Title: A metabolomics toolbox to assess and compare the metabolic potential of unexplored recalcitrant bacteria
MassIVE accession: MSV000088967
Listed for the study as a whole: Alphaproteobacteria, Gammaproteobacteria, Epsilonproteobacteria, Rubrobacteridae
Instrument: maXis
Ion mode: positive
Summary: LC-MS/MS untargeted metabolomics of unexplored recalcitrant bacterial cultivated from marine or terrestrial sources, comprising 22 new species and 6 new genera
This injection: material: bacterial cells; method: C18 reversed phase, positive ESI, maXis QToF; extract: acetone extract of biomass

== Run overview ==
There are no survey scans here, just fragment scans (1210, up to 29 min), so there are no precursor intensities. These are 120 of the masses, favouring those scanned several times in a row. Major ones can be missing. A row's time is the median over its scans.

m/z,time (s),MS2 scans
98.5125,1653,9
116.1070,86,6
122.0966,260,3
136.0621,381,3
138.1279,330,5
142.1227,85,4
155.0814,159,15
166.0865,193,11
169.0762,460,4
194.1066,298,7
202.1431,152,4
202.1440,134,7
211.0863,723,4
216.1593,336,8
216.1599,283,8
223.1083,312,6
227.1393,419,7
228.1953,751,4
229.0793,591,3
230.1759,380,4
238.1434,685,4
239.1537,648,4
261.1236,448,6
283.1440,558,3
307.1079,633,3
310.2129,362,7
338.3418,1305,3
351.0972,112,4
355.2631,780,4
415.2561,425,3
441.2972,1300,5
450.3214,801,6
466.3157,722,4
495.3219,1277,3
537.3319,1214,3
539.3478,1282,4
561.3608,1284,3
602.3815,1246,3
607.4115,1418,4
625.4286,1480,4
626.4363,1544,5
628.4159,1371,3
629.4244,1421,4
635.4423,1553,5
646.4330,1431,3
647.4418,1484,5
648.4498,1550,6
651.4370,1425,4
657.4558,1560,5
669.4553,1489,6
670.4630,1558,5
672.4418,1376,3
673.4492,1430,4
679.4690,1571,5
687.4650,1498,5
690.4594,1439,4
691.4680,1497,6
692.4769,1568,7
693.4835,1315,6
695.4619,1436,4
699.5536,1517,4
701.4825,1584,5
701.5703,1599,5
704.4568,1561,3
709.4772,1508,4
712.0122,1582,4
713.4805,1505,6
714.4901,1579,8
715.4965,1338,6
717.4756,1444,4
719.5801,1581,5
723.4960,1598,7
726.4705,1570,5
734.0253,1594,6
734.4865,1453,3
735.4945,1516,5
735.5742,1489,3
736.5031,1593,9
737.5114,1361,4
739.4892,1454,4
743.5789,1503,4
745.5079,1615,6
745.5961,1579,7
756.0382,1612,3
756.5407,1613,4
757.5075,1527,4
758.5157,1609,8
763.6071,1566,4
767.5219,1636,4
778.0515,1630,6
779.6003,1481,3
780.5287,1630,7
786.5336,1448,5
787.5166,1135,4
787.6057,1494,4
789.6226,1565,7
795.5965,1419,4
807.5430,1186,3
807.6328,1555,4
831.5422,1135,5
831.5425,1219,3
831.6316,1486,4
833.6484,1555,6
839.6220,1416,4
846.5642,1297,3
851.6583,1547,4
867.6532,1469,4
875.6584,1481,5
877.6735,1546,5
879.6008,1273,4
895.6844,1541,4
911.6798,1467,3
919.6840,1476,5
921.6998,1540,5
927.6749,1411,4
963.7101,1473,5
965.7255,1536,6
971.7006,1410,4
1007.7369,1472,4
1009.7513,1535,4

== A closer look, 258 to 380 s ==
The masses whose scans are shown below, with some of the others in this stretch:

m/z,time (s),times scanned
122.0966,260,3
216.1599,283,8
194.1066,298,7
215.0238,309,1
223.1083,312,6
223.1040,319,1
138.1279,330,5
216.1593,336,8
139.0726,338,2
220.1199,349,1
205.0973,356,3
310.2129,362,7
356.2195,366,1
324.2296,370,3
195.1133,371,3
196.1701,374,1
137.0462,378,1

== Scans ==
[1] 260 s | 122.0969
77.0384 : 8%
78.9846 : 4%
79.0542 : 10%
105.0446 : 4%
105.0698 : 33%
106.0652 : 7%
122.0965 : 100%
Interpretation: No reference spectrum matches. Formula candidates: C8H12N+ 0.76. Under C8H12N+: fragments: 106.0652 C7H8N+, 105.0698 C8H9+, 79.0542 C6H7+, 77.0384 C6H5+. Precursor loses NH3 to 105.0698, C2H7N to 77.0384.

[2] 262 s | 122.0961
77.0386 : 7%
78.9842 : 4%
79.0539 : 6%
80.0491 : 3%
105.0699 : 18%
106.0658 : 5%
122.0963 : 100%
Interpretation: The ion is C8H12N+.
Peak formulas, by exact mass: 122.0963 C8H12N+ (precursor) | 106.0658 C7H8N+ (CH4 lost) | 105.0699 C8H9+ (NH3 lost) | 80.0491 C5H6N+ (C3H6 lost) | 79.0539 C6H7+ (C2H5N lost) | 77.0386 C6H5+ (C2H7N lost)

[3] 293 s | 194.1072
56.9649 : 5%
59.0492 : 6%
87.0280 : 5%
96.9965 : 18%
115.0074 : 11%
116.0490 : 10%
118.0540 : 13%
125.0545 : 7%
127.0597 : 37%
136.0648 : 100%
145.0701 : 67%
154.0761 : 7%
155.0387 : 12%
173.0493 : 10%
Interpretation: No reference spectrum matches. No confident formula. By mass alone: 59.0492 C3H7O+.

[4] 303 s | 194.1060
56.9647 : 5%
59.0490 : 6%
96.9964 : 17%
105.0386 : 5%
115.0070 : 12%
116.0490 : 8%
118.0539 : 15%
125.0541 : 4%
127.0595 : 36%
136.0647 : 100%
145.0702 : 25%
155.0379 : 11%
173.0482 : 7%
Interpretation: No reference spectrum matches. No confident formula. By mass alone: 59.0490 C3H7O+.

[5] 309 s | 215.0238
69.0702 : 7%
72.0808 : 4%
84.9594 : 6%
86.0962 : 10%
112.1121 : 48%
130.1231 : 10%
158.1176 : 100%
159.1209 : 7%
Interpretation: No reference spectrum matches. No confident formula.

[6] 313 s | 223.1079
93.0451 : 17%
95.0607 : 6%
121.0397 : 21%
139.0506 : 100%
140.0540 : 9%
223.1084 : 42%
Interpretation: Ion C11H15N2O3+, likely [M+H]+ of C11H14N2O3; structure open.
Peak formulas, by exact mass: 223.1084 C11H15N2O3+ (precursor) | 139.0506 C6H7N2O2+ (C5H8O lost) | 121.0397 C6H5N2O+ (C5H10O2 lost) | 95.0607 C5H7N2+ (C6H8O3 lost) | 93.0451 C5H5N2+ (C6H10O3 lost)

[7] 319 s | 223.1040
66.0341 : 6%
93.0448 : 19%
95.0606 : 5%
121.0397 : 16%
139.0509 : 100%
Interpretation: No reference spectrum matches. No confident formula. By mass alone: 95.0606 C5H7N2+, 66.0341 C4H4N+.

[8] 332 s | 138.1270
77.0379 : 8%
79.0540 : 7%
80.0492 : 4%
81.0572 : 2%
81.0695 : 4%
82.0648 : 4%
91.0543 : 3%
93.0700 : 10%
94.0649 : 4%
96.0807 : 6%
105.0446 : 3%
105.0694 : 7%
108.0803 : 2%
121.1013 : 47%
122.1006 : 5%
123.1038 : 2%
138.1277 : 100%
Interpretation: Ion C9H16N+, likely [M+H]+ of C9H15N; structure open.
Peak formulas, by exact mass: 138.1277 C9H16N+ (precursor) | 121.1013 C9H13+ (NH3 lost) | 108.0803 C7H10N+ (C2H6 lost) | 96.0807 C6H10N+ (C3H6 lost) | 94.0649 C6H8N+ (C3H8 lost) | 93.0700 C7H9+ (C2H7N lost) | 82.0648 C5H8N+ (C4H8 lost) | 81.0695 C6H9+ (C3H7N lost) | 80.0492 C5H6N+ (C4H10 lost) | 79.0540 C6H7+ (C3H9N lost)

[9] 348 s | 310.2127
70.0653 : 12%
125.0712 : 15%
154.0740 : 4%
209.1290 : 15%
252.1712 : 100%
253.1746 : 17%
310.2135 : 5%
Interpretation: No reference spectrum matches. Formula candidates: C16H28N3O3+ 0.82. If right, neutral C16H27N3O3, [M+H]+. Under C16H28N3O3+: fragment formulas: 252.1712 C13H22N3O2+, 209.1290 C11H17N2O2+, 125.0712 C6H9N2O+, 70.0653 C4H8N+.

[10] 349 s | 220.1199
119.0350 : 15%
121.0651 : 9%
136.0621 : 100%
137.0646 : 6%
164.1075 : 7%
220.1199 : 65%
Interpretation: Ion C10H14N5O+, likely [M+H]+ of C10H13N5O; structure open. Class: Imidazopyrimidines.
Peak formulas, by exact mass: 220.1199 C10H14N5O+ (precursor) | 136.0621 C5H6N5+ (C5H8O lost) | 119.0350 C5H3N4+ (C5H11NO lost)
Possible structures for C10H13N5O [M+H]+ (probability): Zeatin, CC(=CCNc1nc[nH]c2ncnc1-2)CO: 10% | 3-(6-aminopurin-9-yl)cyclopentan-1-ol, Nc1ncnc2c1ncn2C1CCC(O)C1: 5% | something else: 85%

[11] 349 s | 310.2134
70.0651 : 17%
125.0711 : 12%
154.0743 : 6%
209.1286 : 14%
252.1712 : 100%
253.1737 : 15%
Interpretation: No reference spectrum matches. Formula candidates: C16H28N3O3+ 0.20. By mass alone: 70.0651 C4H8N+. Commonly read as 70.0651 (proline immonium), though other structures fit.

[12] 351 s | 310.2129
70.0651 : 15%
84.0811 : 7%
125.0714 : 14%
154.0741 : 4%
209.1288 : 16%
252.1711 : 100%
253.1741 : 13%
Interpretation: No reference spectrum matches. Formula candidates: C16H28N3O3+ 0.81. If right, neutral C16H27N3O3, [M+H]+. Under C16H28N3O3+: fragment formulas: 252.1711 C13H22N3O2+, 209.1288 C11H17N2O2+, 125.0714 C6H9N2O+, 84.0811 C5H10N+, 70.0651 C4H8N+.

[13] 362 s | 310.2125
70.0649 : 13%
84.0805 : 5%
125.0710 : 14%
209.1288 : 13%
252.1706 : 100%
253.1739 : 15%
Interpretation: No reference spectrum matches. Formula candidates: C16H28N3O3+ 0.85. If right, neutral C16H27N3O3, [M+H]+. Under C16H28N3O3+: fragments: 252.1706 C13H22N3O2+, 209.1288 C11H17N2O2+, 125.0710 C6H9N2O+, 84.0805 C5H10N+, 70.0649 C4H8N+.

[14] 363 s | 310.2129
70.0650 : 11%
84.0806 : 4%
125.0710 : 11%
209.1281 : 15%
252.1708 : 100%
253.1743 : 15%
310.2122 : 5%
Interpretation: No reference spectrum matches. Formula candidates: C16H28N3O3+ 0.73. If right, neutral C16H27N3O3, [M+H]+. Under C16H28N3O3+: assigned ions: 252.1708 C13H22N3O2+, 209.1281 C11H17N2O2+, 125.0710 C6H9N2O+, 84.0806 C5H10N+, 70.0650 C4H8N+.

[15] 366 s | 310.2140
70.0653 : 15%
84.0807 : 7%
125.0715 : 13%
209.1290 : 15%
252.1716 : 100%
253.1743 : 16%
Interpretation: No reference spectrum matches. Formula candidates: C16H28N3O3+ 0.12. By mass alone: 125.0715 C6H9N2O+, 84.0807 C5H10N+, 70.0653 C4H8N+.

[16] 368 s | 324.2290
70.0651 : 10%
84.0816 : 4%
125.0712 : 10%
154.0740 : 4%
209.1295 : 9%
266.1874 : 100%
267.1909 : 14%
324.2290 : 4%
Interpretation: Ion formula probably C17H30N3O3+.
Peak formulas, by exact mass: 324.2290 C17H30N3O3+ (precursor) | 266.1874 C14H24N3O2+ (C3H6O lost) | 209.1295 C11H17N2O2+ (C6H13NO lost) | 125.0712 C6H9N2O+ (C11H21NO2 lost) | 84.0816 C5H10N+ | 70.0651 C4H8N+

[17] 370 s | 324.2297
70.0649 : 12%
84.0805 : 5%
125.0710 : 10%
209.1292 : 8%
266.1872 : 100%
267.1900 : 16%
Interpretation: Ion formula probably C17H30N3O3+.
Peak formulas, by exact mass: 266.1872 C14H24N3O2+ (C3H6O lost) | 209.1292 C11H17N2O2+ (C6H13NO lost) | 125.0710 C6H9N2O+ (C11H21NO2 lost) | 84.0805 C5H10N+ | 70.0649 C4H8N+

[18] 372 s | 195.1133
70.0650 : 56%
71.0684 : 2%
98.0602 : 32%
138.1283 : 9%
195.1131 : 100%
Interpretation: The ion is C10H15N2O2+.
Peak formulas, by exact mass: 195.1131 C10H15N2O2+ (precursor) | 98.0602 C5H8NO+ (C5H7NO lost) | 70.0650 C4H8N+ (C6H7NO2 lost)

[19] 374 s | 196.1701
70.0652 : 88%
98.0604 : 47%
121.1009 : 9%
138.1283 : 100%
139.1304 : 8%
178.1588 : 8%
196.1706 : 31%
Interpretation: The ion is C12H22NO+.
Peak formulas, by exact mass: 196.1706 C12H22NO+ (precursor) | 178.1588 C12H20N+ (H2O lost) | 138.1283 C9H16N+ (C3H6O lost) | 121.1009 C9H13+ (C3H9NO lost) | 98.0604 C5H8NO+ (C7H14 lost) | 70.0652 C4H8N+ (C8H14O lost)

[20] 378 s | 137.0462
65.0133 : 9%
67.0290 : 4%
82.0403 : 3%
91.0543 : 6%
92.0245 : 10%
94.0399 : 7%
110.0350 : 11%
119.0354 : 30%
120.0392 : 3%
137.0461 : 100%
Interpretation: Ion C5H5N4O+, likely [M+H]+ of C5H4N4O; structure open.
Peak formulas, by exact mass: 137.0461 C5H5N4O+ (precursor) | 119.0354 C5H3N4+ (H2O lost) | 110.0350 C4H4N3O+ (HCN lost) | 94.0399 C4H4N3+ (HNCO lost) | 92.0245 C4H2N3+ (CH3NO lost) | 82.0403 C3H4N3+ (C2HNO lost) | 67.0290 C3H3N2+ (C2H2N2O lost) | 65.0133 C3HN2+ (C2H4N2O lost)

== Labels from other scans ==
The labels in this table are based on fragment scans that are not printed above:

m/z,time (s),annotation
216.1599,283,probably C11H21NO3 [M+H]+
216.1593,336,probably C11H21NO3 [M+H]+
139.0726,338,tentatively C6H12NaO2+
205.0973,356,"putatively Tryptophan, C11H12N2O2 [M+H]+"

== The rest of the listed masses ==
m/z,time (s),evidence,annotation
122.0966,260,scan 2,C8H12N+
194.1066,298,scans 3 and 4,unassigned
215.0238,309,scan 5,unassigned
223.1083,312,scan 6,probably C11H14N2O3 [M+H]+
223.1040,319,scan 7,unassigned
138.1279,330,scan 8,probably C9H15N [M+H]+
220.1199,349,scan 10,probably C10H13N5O [M+H]+
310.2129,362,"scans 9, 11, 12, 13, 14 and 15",unassigned
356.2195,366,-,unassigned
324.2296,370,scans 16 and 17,tentatively C17H30N3O3+
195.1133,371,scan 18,C10H15N2O2+
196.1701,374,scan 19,C12H22NO+
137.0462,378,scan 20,probably C5H4N4O [M+H]+